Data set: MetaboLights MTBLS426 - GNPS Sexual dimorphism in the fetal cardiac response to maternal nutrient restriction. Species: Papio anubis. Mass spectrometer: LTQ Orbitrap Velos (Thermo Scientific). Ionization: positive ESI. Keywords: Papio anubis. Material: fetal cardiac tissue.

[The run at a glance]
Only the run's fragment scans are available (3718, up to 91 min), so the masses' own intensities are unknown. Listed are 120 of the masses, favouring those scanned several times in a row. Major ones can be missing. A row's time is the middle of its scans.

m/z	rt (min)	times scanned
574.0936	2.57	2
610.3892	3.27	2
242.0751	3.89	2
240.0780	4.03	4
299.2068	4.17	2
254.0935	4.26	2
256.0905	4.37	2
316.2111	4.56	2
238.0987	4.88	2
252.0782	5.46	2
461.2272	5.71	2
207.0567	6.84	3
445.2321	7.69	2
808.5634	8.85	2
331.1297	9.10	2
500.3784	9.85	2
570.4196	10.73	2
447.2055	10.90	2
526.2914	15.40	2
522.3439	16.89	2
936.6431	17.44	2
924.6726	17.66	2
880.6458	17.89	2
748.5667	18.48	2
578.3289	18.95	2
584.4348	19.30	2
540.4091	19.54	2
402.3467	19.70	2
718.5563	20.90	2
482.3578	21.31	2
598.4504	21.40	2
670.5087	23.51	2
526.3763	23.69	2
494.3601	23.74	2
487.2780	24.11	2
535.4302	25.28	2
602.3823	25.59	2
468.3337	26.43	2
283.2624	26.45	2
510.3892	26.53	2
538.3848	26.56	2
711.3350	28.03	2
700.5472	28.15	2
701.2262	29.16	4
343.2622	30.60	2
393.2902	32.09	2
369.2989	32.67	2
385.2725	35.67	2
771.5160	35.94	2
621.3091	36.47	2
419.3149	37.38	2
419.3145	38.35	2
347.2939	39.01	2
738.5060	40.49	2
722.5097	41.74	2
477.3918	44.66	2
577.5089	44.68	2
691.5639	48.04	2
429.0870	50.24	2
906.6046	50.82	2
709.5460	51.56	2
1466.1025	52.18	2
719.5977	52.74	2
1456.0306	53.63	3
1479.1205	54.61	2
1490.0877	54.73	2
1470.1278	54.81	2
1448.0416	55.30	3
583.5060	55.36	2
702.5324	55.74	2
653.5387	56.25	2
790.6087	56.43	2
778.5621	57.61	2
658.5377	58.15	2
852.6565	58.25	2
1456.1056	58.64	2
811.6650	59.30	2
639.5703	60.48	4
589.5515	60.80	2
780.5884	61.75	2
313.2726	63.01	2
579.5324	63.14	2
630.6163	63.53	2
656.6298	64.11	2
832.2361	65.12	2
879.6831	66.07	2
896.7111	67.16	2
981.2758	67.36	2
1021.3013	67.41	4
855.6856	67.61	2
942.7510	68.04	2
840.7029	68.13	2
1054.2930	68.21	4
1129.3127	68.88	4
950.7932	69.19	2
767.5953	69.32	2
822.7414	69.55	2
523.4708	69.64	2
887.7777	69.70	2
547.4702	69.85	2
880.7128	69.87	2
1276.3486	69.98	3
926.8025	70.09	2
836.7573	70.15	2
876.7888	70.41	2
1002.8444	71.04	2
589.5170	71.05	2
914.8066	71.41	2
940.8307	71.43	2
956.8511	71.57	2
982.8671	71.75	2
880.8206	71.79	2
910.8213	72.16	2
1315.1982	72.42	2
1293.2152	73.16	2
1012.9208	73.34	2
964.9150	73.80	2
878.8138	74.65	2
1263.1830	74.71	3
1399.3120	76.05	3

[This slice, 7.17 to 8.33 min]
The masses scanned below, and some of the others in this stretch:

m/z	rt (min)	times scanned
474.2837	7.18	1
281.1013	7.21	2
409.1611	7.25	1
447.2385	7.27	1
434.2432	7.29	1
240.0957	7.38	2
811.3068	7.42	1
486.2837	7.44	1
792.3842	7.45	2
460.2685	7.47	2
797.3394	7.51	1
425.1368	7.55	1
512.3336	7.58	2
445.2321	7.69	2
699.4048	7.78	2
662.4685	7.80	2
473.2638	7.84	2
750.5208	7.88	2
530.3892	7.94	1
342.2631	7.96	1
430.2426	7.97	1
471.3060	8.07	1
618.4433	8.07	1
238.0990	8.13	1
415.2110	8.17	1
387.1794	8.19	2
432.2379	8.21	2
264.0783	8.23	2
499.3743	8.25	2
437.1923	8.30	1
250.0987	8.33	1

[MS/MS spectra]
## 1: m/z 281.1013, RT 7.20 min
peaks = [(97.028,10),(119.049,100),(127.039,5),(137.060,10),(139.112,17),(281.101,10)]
Composition C14H17O6+; not identified further. (p = 0.95)

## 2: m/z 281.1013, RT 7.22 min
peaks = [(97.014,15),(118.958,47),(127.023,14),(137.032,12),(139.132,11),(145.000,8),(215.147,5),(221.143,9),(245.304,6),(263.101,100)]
Composition C14H17O6+; not identified further. This scan alone may not settle the call. Much of the strong signal is not assigned to this ion.

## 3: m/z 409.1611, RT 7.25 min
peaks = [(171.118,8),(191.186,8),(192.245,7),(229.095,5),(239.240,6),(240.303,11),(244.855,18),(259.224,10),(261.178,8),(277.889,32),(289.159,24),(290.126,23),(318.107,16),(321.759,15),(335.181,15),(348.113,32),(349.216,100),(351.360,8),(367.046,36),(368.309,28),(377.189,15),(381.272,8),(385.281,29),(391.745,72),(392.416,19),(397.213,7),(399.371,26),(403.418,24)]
Ion formula probably C22H26NaO6+.

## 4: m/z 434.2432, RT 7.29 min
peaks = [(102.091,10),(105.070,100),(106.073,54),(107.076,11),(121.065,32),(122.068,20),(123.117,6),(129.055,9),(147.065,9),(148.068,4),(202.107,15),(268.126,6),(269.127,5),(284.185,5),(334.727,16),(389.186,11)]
Losses from the precursor: C2H7N to 389.186. Small ions: 129.055 C6H9O3+, 123.117 C9H15+, 105.070 C8H9+. No confident formula. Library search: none.

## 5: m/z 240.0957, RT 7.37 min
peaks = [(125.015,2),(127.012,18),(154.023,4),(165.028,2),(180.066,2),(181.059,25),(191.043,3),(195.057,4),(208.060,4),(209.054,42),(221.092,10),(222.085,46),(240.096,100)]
Losses from the precursor: H2O to 222.085, CH5N to 209.054. Ion formula probably C13H17ClNO+. What was isolated is the M+2 isotope of that ion.

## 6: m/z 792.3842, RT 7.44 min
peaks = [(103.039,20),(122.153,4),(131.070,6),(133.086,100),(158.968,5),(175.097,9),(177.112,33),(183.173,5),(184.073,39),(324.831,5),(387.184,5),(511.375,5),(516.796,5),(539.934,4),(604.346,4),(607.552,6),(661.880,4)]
Small ions: 133.086 C6H13O3+, 103.039 C4H7O3+. Often a marker: 133.086 (polyethylene glycol unit); isomers are possible. No confident formula. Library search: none.

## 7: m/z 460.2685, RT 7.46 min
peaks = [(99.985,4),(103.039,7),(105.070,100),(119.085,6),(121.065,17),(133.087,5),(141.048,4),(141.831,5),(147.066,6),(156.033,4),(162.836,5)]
Small ions: 121.065 C8H9O+, 119.085 C9H11+, 105.070 C8H9+, 103.039 C4H7O3+. No confident formula. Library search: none.

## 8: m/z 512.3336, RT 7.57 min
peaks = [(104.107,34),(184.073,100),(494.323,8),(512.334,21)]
Peaks explained: 184.073 C5H15NO4P+, 104.107 C5H14NO+. A weak lead: LPC 16:0;O, C24H50NO8P, [M+H]+. (p = 0.99)

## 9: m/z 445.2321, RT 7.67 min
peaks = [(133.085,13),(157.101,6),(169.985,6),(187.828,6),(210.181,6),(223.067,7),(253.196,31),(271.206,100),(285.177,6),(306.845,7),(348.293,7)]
Small ions: 157.101 C12H13+. Formula candidates: C22H38O7P+, score 0.21. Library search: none.

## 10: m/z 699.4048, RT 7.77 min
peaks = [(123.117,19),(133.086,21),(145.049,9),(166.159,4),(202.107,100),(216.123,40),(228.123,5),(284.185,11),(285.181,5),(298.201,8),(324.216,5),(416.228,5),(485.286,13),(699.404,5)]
Small ions: 123.117 C9H15+. Formula candidates: C35H59N2O12+, score 0.09. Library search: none.

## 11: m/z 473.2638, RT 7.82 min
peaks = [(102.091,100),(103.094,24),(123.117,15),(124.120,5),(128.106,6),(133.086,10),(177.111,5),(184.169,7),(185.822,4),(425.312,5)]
Small ions: 133.086 C6H13O3+, 123.117 C9H15+. No confident formula. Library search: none.

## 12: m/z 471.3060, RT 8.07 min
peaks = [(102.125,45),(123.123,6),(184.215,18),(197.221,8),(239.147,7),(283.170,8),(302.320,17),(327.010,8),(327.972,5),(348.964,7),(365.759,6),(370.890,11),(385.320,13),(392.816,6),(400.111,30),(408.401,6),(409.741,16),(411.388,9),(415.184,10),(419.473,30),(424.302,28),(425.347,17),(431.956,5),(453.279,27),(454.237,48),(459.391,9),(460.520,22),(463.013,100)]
Ion formula probably C24H43N2O7+. This scan alone may not settle the call. Much of the strong signal is not assigned to this ion.

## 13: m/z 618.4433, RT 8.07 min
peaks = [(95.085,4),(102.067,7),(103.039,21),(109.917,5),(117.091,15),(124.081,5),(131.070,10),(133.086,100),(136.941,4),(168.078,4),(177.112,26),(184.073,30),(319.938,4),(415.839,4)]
Small ions: 133.086 C6H13O3+, 131.070 C6H11O3+, 117.091 C6H13O2+, 103.039 C4H7O3+. Often a marker: 133.086 (polyethylene glycol unit); isomers are possible. No confident formula. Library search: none.

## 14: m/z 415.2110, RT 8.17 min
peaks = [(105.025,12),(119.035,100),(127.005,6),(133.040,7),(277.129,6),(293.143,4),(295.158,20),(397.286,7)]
Ion formula probably C24H31O6+. This ion alone may not settle the call. (p = 0.51)

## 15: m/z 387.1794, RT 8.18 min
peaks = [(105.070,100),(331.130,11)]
Ion formula probably C22H27O6+. This scan alone may not settle the call. (p = 0.58).
Structure candidates for C22H26O6 [M+H]+, most likely first:
  Cc1ccc(C2OC3COC(c4ccc(C)cc4)OC3C(C(O)CO)O2)cc1, p=31%
  not listed, p=69%

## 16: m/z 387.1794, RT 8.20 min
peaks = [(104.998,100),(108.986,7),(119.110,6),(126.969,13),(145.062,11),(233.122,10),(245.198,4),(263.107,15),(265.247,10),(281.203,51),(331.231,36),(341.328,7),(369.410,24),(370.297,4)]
Ion formula probably C22H27O6+. This scan alone may not settle the call. Much of the strong signal is not assigned to this ion.

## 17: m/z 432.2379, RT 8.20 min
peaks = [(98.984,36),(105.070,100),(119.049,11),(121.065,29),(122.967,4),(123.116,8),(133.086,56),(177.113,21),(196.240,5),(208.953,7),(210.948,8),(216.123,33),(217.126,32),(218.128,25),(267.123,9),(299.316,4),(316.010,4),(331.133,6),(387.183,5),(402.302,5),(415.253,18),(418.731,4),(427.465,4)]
Small ions: 133.086 C6H13O3+, 123.116 C9H15+, 121.065 C8H9O+, 105.070 C8H9+. Often a marker: 133.086 (polyethylene glycol unit); isomers are possible. No confident formula. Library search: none.

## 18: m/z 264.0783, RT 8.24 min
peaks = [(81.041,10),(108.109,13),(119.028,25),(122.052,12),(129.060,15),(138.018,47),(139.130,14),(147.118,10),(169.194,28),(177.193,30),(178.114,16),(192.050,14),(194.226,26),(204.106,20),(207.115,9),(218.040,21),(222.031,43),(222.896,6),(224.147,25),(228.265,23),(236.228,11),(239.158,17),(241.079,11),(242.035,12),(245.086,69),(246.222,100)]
Losses from the precursor: C3H6 to 222.031. Small ions: 147.118 C11H15+. No confident formula. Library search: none.

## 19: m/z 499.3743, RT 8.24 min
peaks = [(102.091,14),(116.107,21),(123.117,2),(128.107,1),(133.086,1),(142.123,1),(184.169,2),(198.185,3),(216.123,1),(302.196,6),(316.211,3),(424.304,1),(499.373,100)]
Assigned product ions: 316.211 C16H30NO5+, 302.196 C15H28NO5+, 116.107 C6H14NO+, 102.091 C5H12NO+. C27H51N2O6+; most likely C27H50N2O6 as [M+H]+. No structure assigned. (p = 0.96)

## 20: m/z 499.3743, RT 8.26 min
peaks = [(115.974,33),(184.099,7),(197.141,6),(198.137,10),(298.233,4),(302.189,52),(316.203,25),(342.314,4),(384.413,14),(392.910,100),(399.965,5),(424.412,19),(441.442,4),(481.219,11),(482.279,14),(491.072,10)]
Composition C27H51N2O6+; not identified further. This scan alone may not settle the call. Much of the strong signal is not assigned to this ion.

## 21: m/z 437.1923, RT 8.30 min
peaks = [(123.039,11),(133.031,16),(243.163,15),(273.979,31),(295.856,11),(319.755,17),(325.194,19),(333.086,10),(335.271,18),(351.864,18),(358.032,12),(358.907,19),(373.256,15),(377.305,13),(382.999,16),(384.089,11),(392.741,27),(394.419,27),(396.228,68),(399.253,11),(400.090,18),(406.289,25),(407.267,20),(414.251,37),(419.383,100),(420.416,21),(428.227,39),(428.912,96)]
Ion formula probably C24H30NaO6+. This scan alone may not settle the call. Much of the strong signal is not assigned to this ion.

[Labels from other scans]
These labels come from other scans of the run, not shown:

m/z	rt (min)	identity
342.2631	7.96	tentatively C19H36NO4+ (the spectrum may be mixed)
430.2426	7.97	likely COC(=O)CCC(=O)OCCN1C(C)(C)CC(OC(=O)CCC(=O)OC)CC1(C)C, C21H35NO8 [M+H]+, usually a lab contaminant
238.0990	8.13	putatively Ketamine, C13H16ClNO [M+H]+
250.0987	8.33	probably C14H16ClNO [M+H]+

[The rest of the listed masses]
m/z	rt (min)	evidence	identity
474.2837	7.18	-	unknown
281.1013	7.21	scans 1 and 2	C14H17O6+
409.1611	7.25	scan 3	tentatively C22H26NaO6+
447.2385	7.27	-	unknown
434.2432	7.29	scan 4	unknown
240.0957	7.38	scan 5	perhaps an isotope peak of C13H17ClNO+
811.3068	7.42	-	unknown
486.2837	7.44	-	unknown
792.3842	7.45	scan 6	unknown
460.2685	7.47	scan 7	unknown
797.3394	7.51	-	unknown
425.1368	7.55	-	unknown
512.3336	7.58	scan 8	tentatively LPC 16:0;O, C24H50NO8P [M+H]+
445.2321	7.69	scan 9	unknown
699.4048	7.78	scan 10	unknown
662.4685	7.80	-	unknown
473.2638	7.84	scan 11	unknown
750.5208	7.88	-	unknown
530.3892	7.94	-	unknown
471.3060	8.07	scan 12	tentatively C24H43N2O7+ (the spectrum may be mixed)
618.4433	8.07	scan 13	unknown
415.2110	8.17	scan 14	tentatively C24H31O6+
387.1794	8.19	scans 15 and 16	tentatively C22H27O6+
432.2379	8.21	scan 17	unknown
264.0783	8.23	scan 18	unknown
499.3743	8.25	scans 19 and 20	probably C27H50N2O6 [M+H]+
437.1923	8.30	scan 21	tentatively C24H30NaO6+ (the spectrum may be mixed)